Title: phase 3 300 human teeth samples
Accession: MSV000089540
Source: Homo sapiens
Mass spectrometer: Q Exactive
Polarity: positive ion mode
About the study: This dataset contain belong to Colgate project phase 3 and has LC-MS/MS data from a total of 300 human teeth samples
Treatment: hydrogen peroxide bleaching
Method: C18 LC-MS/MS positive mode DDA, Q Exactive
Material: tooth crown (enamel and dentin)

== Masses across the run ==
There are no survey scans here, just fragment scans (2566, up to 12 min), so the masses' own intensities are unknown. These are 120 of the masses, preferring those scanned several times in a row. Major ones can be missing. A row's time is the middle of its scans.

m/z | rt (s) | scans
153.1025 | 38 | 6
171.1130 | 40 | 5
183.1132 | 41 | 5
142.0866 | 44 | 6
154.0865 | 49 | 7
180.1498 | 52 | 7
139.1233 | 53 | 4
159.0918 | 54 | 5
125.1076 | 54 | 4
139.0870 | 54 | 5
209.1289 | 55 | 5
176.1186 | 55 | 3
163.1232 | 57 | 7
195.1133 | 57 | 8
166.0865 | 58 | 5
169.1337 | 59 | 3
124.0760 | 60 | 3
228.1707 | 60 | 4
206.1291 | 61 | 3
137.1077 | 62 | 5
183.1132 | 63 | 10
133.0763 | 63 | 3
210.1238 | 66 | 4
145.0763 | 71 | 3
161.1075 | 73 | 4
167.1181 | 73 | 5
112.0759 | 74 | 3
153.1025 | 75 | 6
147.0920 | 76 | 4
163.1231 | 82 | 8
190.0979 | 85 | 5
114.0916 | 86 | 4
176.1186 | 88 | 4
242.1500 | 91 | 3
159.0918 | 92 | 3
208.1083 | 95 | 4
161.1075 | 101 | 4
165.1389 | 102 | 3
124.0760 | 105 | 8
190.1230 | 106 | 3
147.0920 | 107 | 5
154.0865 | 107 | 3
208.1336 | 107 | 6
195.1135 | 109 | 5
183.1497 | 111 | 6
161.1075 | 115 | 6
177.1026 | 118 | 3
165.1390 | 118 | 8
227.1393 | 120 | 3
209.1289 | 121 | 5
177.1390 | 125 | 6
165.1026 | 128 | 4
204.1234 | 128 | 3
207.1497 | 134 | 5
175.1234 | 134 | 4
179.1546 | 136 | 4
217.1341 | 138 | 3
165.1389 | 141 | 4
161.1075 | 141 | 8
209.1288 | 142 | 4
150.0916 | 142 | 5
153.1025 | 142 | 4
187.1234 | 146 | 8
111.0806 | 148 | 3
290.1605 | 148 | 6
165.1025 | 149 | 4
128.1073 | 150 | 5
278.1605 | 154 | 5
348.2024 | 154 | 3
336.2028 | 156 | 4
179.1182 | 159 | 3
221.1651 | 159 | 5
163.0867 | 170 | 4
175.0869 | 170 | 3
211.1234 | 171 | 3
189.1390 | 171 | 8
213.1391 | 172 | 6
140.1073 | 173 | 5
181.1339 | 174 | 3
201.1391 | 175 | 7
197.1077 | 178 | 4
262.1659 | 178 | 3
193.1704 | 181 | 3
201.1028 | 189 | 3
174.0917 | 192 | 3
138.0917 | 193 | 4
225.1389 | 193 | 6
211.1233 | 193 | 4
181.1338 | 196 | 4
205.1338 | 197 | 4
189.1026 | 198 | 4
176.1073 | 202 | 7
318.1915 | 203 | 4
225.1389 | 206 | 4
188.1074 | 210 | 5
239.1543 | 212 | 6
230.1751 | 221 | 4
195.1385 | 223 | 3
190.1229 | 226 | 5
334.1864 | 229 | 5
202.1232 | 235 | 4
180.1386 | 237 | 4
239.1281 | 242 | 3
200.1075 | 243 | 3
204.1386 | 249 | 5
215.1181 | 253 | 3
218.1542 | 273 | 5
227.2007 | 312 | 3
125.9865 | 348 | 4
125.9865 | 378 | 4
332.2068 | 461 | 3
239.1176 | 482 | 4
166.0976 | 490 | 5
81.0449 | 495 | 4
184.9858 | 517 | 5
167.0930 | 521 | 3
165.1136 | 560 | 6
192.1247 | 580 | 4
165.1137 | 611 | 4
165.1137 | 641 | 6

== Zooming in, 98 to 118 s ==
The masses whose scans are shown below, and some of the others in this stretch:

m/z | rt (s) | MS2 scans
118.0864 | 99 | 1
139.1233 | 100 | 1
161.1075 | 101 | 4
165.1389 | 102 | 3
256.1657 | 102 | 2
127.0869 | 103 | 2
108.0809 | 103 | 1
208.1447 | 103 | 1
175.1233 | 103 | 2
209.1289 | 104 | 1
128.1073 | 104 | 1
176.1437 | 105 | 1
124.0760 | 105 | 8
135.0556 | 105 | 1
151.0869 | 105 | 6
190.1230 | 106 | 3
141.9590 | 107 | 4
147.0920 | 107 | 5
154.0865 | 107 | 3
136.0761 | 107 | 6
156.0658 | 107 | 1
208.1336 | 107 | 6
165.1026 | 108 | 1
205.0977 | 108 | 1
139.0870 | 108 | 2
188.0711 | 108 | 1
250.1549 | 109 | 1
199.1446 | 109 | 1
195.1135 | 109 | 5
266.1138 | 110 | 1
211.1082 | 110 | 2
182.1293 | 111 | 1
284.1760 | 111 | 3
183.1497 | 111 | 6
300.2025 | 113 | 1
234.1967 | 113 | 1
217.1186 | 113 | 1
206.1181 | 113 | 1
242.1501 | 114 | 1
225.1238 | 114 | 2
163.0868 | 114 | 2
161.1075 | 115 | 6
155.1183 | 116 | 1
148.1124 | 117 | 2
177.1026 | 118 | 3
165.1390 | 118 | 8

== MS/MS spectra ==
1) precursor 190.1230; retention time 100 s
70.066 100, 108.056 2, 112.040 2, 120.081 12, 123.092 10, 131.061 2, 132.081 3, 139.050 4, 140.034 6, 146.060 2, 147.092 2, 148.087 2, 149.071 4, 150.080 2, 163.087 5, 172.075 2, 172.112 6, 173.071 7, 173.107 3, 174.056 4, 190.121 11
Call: The ion is C12H16NO+. (p = 0.92).
Peak assignments: m/z 70.066 C4H8N+ (C8H8O lost) | m/z 120.081 C8H10N+ (C4H6O lost) | m/z 172.112 C12H14N+ (H2O lost) | m/z 190.121 C12H16NO+ precursor

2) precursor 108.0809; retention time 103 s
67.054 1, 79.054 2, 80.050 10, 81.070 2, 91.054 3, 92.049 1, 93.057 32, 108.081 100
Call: The ion is C7H10N+. (p = 1.00).
Peak assignments: m/z 67.054 C5H7+ (C2H3N lost) | m/z 79.054 C6H7+ (CH3N lost) | m/z 80.050 C5H6N+ (C2H4 lost) | m/z 81.070 C6H9+ (HCN lost) | m/z 91.054 C7H7+ (NH3 lost) | m/z 93.057 C6H7N+• | m/z 108.081 C7H10N+ precursor

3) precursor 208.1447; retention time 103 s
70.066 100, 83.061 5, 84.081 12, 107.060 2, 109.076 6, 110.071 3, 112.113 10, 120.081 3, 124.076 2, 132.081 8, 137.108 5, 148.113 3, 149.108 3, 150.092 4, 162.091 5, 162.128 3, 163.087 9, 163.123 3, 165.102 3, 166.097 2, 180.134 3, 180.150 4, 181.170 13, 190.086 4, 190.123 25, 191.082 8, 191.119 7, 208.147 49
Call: The ion is C11H18N3O+. (p = 0.93).
Peak assignments: m/z 70.066 C4H8N+ (C7H10N2O lost) | m/z 83.061 C4H7N2+ (C7H11NO lost) | m/z 84.081 C5H10N+ (C6H8N2O lost) | m/z 109.076 C6H9N2+ (C5H9NO lost) | m/z 112.113 C7H14N+ (C4H4N2O lost) | m/z 132.081 C9H10N+ (C2H8N2O lost) | m/z 137.108 C8H13N2+ (C3H5NO lost) | m/z 150.092 C9H12NO+ (C2H6N2 lost) | m/z 162.091 C10H12NO+ (CH6N2 lost) | m/z 163.087 C9H11N2O+ (C2H7N lost) | m/z 208.147 C11H18N3O+ precursor

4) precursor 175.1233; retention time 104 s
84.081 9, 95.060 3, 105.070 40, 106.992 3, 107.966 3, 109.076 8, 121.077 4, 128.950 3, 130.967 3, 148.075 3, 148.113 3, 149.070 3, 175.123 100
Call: The ion is C11H15N2+. (p = 0.94).
Peak assignments: m/z 84.081 C5H10N+ (C6H5N lost) | m/z 95.060 C5H7N2+ (C6H8 lost) | m/z 105.070 C8H9+ (C3H6N2 lost) | m/z 109.076 C6H9N2+ (C5H6 lost) | m/z 121.077 C7H9N2+ (C4H6 lost) | m/z 148.113 C10H14N+ (HCN lost) | m/z 175.123 C11H15N2+ precursor

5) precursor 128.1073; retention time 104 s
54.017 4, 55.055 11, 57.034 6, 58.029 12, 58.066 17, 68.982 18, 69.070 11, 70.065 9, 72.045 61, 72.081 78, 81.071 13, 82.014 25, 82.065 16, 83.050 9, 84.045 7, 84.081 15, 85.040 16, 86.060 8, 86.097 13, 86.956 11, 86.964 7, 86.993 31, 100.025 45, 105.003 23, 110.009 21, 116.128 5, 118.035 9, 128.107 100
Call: The ion is C7H14NO+. (p = 0.97).
Peak assignments: m/z 55.055 C4H7+ (C3H7NO lost) | m/z 57.034 C3H5O+ (C4H9N lost) | m/z 58.029 C2H4NO+ (C5H10 lost) | m/z 58.066 C3H8N+ (C4H6O lost) | m/z 69.070 C5H9+ (C2H5NO lost) | m/z 70.065 C4H8N+ (C3H6O lost) | m/z 72.045 C3H6NO+ (C4H8 lost) | m/z 72.081 C4H10N+ (C3H4O lost) | m/z 81.071 C6H9+ (CH5NO lost) | m/z 82.065 C5H8N+ (C2H6O lost) | m/z 83.050 C5H7O+ (C2H7N lost) | m/z 84.045 C4H6NO+ (C3H8 lost) | m/z 84.081 C5H10N+ (C2H4O lost) | m/z 86.060 C4H8NO+ (C3H6 lost) | m/z 86.097 C5H12N+ (C2H2O lost) | m/z 128.107 C7H14NO+ precursor

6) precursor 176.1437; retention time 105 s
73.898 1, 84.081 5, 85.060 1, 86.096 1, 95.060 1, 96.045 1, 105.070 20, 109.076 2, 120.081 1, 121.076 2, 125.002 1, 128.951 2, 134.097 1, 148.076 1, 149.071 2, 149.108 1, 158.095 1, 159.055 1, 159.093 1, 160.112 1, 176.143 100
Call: The ion is C12H18N+. (p = 1.00).
Peak assignments: m/z 84.081 C5H10N+ (C7H8 lost) | m/z 86.096 C5H12N+ (C7H6 lost) | m/z 105.070 C8H9+ (C4H9N lost) | m/z 120.081 C8H10N+ (C4H8 lost) | m/z 134.097 C9H12N+ (C3H6 lost) | m/z 160.112 C11H14N+ (CH4 lost) | m/z 176.143 C12H18N+ precursor

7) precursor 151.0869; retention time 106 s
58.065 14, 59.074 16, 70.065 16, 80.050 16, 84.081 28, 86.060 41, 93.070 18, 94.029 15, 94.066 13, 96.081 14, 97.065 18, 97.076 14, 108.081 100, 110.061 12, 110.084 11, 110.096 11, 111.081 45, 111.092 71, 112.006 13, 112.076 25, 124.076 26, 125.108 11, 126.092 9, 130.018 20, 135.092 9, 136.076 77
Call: The ion is C8H11N2O+. (p = 0.97).
Peak assignments: m/z 58.065 C3H8N+ (C5H3NO lost) | m/z 70.065 C4H8N+ (C4H3NO lost) | m/z 80.050 C5H6N+ (C3H5NO lost) | m/z 84.081 C5H10N+ (C3HNO lost) | m/z 86.060 C4H8NO+ (C4H3N lost) | m/z 93.070 C7H9+ (CH2N2O lost) | m/z 94.029 C5H4NO+ (C3H7N lost) | m/z 94.066 C6H8N+ (C2H3NO lost) | m/z 96.081 C6H10N+ (C2HNO lost) | m/z 97.065 C6H9O+ (C2H2N2 lost) | m/z 97.076 C5H9N2+ (C3H2O lost) | m/z 108.081 C7H10N+ (HNCO lost) | m/z 110.061 C6H8NO+ (C2H3N lost) | m/z 111.081 C7H11O+ (CN2 lost) | m/z 112.076 C6H10NO+ (C2HN lost) | m/z 124.076 C7H10NO+ (HCN lost)
Structure candidates for C8H12N2O2 [M+H-H2O]+, most likely first: Hexamethylene diisocyanate, O=C=NCCCCCCN=C=O: 13% | other: 87%

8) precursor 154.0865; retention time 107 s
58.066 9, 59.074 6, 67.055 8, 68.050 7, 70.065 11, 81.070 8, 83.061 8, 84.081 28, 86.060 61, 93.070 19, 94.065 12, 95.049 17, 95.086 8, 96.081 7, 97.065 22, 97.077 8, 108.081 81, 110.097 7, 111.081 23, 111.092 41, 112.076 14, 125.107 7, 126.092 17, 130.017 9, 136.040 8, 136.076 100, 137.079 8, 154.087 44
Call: The ion is C8H12NO2+. (p = 0.98).
Peak assignments: m/z 58.066 C3H8N+ (C5H4O2 lost) | m/z 67.055 C5H7+ (C3H5NO2 lost) | m/z 68.050 C4H6N+ (C4H6O2 lost) | m/z 70.065 C4H8N+ (C4H4O2 lost) | m/z 81.070 C6H9+ (C2H3NO2 lost) | m/z 84.081 C5H10N+ (C3H2O2 lost) | m/z 86.060 C4H8NO+ (C4H4O lost) | m/z 93.070 C7H9+ (CH3NO2 lost) | m/z 94.065 C6H8N+ (C2H4O2 lost) | m/z 95.049 C6H7O+ (C2H5NO lost) | m/z 95.086 C7H11+ (CHNO2 lost) | m/z 96.081 C6H10N+ (C2H2O2 lost) | m/z 97.065 C6H9O+ (C2H3NO lost) | m/z 108.081 C7H10N+ (CH2O2 lost) | m/z 110.097 C7H12N+ (CO2 lost) | m/z 111.081 C7H11O+ (HNCO lost) | m/z 112.076 C6H10NO+ (C2H2O lost) | m/z 126.092 C7H12NO+ (CO lost) | m/z 136.076 C8H10NO+ (H2O lost) | m/z 154.087 C8H12NO2+ precursor

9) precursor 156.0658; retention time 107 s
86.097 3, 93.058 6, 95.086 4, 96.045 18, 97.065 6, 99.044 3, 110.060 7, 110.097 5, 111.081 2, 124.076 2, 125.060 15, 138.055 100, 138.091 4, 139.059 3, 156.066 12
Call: C7H10NO3+; most likely C7H9NO3 as [M+H]+. No structure assigned. (p = 0.96).
Peak assignments: m/z 96.045 C5H6NO+ (C2H4O2 lost) | m/z 97.065 C6H9O+ (CHNO2 lost) | m/z 110.060 C6H8NO+ (CH2O2 lost) | m/z 138.055 C7H8NO2+ (H2O lost) | m/z 156.066 C7H10NO3+ precursor
Structure candidates for C7H9NO3 [M+H]+, most likely first: 3-(5-oxo-1,2-dihydropyrrol-4-yl)propanoic acid, O=C(O)CCC1=CCNC1=O: 21% | 3-(5-methyl-1,3-oxazol-4-yl)propanoic acid, Cc1ocnc1CCC(=O)O: 5% | other: 74%

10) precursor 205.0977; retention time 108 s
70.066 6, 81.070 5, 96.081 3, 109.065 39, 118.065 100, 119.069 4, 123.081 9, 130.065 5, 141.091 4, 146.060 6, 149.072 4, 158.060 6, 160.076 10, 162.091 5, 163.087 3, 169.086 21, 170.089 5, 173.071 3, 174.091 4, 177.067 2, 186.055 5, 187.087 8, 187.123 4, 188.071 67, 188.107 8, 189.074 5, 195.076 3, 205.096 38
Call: The ion is C11H13N2O2+. (p = 1.00).
Peak assignments: m/z 70.066 C4H8N+ (C7H5NO2 lost) | m/z 81.070 C6H9+ (C5H4N2O2 lost) | m/z 109.065 C7H9O+ (C4H4N2O lost) | m/z 118.065 C8H8N+ (C3H5NO2 lost) | m/z 123.081 C8H11O+ (C3H2N2O lost) | m/z 130.065 C9H8N+ (C2H5NO2 lost) | m/z 146.060 C9H8NO+ (C2H5NO lost) | m/z 149.072 C8H9N2O+ (C3H4O lost) | m/z 158.060 C10H8NO+ (CH5NO lost) | m/z 160.076 C10H10NO+ (CH3NO lost) | m/z 162.091 C10H12NO+ (HNCO lost) | m/z 187.087 C11H11N2O+ (H2O lost) | m/z 188.071 C11H10NO2+ (NH3 lost) | m/z 205.096 C11H13N2O2+ precursor

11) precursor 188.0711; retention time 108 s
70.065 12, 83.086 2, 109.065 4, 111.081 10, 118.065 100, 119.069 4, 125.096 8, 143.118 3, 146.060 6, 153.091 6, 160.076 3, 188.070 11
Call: The ion is C11H10NO2+. (p = 0.93).
Peak assignments: m/z 118.065 C8H8N+ (C3H2O2 lost) | m/z 146.060 C9H8NO+ (C2H2O lost) | m/z 188.070 C11H10NO2+ precursor

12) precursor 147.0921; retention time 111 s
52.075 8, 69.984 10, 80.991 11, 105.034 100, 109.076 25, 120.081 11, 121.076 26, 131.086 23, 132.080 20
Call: The ion is C9H11N2+. A better scan would help confirm this. Much of the strong signal is not assigned to this ion.

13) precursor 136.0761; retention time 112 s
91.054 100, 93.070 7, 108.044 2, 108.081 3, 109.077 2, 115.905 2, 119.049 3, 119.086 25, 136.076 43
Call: The ion is C8H10NO+. (p = 1.00).
Peak assignments: m/z 91.054 C7H7+ (CH3NO lost) | m/z 93.070 C7H9+ (HNCO lost) | m/z 136.076 C8H10NO+ precursor

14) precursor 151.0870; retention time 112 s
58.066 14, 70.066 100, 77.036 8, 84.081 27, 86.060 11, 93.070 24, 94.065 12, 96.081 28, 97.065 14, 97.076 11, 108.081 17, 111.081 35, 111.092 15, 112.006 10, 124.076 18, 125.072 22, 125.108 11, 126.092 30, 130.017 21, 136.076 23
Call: The ion is C8H11N2O+. (p = 0.98).
Peak assignments: m/z 58.066 C3H8N+ (C5H3NO lost) | m/z 70.066 C4H8N+ (C4H3NO lost) | m/z 84.081 C5H10N+ (C3HNO lost) | m/z 86.060 C4H8NO+ (C4H3N lost) | m/z 93.070 C7H9+ (CH2N2O lost) | m/z 94.065 C6H8N+ (C2H3NO lost) | m/z 96.081 C6H10N+ (C2HNO lost) | m/z 97.065 C6H9O+ (C2H2N2 lost) | m/z 97.076 C5H9N2+ (C3H2O lost) | m/z 108.081 C7H10N+ (HNCO lost) | m/z 111.081 C7H11O+ (CN2 lost) | m/z 124.076 C7H10NO+ (HCN lost) | m/z 125.072 C6H9N2O+ (C2H2 lost)

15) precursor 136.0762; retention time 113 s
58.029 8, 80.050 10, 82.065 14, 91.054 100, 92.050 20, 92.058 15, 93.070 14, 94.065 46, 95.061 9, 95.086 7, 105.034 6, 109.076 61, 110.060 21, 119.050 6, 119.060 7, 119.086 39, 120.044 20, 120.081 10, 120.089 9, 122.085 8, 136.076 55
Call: The ion is C8H10NO+. (p = 1.00).
Peak assignments: m/z 58.029 C2H4NO+ (C6H6 lost) | m/z 80.050 C5H6N+ (C3H4O lost) | m/z 82.065 C5H8N+ (C3H2O lost) | m/z 91.054 C7H7+ (CH3NO lost) | m/z 92.050 C6H6N+ (C2H4O lost) | m/z 93.070 C7H9+ (HNCO lost) | m/z 94.065 C6H8N+ (C2H2O lost) | m/z 105.034 C7H5O+ (CH5N lost) | m/z 110.060 C6H8NO+ (C2H2 lost) | m/z 119.050 C8H7O+ (NH3 lost) | m/z 120.044 C7H6NO+ (CH4 lost) | m/z 136.076 C8H10NO+ precursor

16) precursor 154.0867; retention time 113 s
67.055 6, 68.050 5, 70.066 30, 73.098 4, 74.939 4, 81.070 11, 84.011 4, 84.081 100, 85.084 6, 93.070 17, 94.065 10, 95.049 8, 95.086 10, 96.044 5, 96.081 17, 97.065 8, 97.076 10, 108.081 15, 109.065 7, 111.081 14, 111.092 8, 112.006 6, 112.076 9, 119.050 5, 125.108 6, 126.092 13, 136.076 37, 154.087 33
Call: The ion is C8H12NO2+. (p = 1.00).
Peak assignments: m/z 67.055 C5H7+ (C3H5NO2 lost) | m/z 68.050 C4H6N+ (C4H6O2 lost) | m/z 70.066 C4H8N+ (C4H4O2 lost) | m/z 81.070 C6H9+ (C2H3NO2 lost) | m/z 84.081 C5H10N+ (C3H2O2 lost) | m/z 93.070 C7H9+ (CH3NO2 lost) | m/z 94.065 C6H8N+ (C2H4O2 lost) | m/z 95.049 C6H7O+ (C2H5NO lost) | m/z 95.086 C7H11+ (CHNO2 lost) | m/z 96.044 C5H6NO+ (C3H6O lost) | m/z 96.081 C6H10N+ (C2H2O2 lost) | m/z 97.065 C6H9O+ (C2H3NO lost) | m/z 108.081 C7H10N+ (CH2O2 lost) | m/z 109.065 C7H9O+ (CH3NO lost) | m/z 111.081 C7H11O+ (HNCO lost) | m/z 112.076 C6H10NO+ (C2H2O lost) | m/z 119.050 C8H7O+ (H2O + NH3 lost) | m/z 126.092 C7H12NO+ (CO lost) | m/z 136.076 C8H10NO+ (H2O lost) | m/z 154.087 C8H12NO2+ precursor

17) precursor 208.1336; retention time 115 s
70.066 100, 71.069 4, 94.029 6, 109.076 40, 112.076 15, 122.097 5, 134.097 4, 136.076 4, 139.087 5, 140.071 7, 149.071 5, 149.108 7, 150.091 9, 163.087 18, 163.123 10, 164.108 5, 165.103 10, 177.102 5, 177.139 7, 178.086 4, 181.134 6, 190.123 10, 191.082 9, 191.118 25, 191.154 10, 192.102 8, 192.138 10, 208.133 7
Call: The ion is C12H18NO2+. (p = 0.99).
Peak assignments: m/z 70.066 C4H8N+ (C8H10O2 lost) | m/z 94.029 C5H4NO+ (C7H14O lost) | m/z 112.076 C6H10NO+ (C6H8O lost) | m/z 122.097 C8H12N+ (C4H6O2 lost) | m/z 140.071 C7H10NO2+ (C5H8 lost) | m/z 150.091 C9H12NO+ (C3H6O lost) | m/z 164.108 C10H14NO+ (C2H4O lost) | m/z 178.086 C10H12NO2+ (C2H6 lost) | m/z 190.123 C12H16NO+ (H2O lost) | m/z 192.102 C11H14NO2+ (CH4 lost) | m/z 208.133 C12H18NO2+ precursor

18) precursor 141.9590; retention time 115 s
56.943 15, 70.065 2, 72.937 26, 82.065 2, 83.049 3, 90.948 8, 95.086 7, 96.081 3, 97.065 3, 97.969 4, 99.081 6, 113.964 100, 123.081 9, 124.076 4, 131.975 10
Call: Probably not a sample metabolite as such: iron adduct ion, FeC3H4NO2+. (p = 0.97)

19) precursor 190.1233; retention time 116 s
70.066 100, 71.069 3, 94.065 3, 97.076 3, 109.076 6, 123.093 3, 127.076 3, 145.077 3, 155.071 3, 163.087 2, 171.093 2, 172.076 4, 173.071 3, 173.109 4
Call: The ion is C12H16NO+. (p = 0.92).
Peak assignments: m/z 70.066 C4H8N+ (C8H8O lost)

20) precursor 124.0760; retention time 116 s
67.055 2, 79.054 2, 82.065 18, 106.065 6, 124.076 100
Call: C7H10NO+; most likely C7H9NO as [M+H]+. No structure assigned. (p = 0.90).
Peak assignments: m/z 67.055 C5H7+ (C2H3NO lost) | m/z 79.054 C6H7+ (CH3NO lost) | m/z 82.065 C5H8N+ (C2H2O lost) | m/z 106.065 C7H8N+ (H2O lost) | m/z 124.076 C7H10NO+ precursor
Structure candidates for C7H9NO [M+H]+, most likely first: 1-(1,4-dihydropyridin-3-yl)ethanone, CC(=O)C1=CNC=CC1: 16% | 2-Acetyl-1-methylpyrrole, CC(=O)c1cccn1C: 8% | 1-(2-methyl-3H-pyrrol-5-yl)ethanone, CC(=O)C1=CCC(C)=N1: 4% | other: 72%

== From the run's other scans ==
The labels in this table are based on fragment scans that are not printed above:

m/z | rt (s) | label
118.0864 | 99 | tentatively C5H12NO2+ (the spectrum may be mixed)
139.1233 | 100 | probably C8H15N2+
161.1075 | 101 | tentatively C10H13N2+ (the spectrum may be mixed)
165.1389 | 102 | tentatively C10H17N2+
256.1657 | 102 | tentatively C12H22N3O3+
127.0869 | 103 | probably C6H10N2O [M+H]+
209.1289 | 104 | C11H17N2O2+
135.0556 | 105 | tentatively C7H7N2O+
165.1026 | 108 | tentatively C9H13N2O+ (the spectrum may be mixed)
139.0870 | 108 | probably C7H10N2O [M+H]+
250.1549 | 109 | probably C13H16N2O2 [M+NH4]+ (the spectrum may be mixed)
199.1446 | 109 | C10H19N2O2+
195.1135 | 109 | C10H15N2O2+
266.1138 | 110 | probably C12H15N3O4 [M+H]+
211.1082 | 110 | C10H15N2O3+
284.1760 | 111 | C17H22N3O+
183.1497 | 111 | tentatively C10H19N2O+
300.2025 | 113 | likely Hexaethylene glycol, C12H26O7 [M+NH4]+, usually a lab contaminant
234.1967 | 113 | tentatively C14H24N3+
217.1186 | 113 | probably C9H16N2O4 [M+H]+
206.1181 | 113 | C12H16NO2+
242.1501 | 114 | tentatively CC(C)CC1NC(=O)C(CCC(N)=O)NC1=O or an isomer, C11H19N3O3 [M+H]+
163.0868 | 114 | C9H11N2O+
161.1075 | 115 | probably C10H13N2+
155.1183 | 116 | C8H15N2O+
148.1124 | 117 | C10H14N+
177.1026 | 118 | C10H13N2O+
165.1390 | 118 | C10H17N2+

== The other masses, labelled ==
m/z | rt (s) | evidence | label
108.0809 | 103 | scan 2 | C7H10N+
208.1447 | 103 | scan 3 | C11H18N3O+
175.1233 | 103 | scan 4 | C11H15N2+
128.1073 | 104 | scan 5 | C7H14NO+
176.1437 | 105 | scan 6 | C12H18N+
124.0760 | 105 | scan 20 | probably C7H9NO [M+H]+
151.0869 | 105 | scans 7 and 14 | C8H11N2O+
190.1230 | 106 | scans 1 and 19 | C12H16NO+
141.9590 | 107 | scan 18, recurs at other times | probably an iron adduct ion (perhaps background, or a peak's tail)
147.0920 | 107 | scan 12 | probably C9H11N2+ (the spectrum may be mixed)
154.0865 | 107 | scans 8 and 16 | C8H12NO2+
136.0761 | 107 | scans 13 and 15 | C8H10NO+
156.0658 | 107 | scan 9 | probably C7H9NO3 [M+H]+
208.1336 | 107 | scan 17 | C12H18NO2+
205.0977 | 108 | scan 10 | C11H13N2O2+
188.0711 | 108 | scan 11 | C11H10NO2+
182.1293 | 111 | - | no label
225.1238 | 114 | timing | probably [M+H-NH3]+ of the molecule that gives 242.1501 (tentatively CC(C)CC1NC(=O)C(CCC(N)=O)NC1=O or an isomer)

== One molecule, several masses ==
- At 114 s, 2 masses probably come from one molecule, tentatively CC(C)CC1NC(=O)C(CCC(N)=O)NC1=O or an isomer (C11H19N3O3): 242.1501 [M+H]+ and 225.1238 [M+H-NH3]+.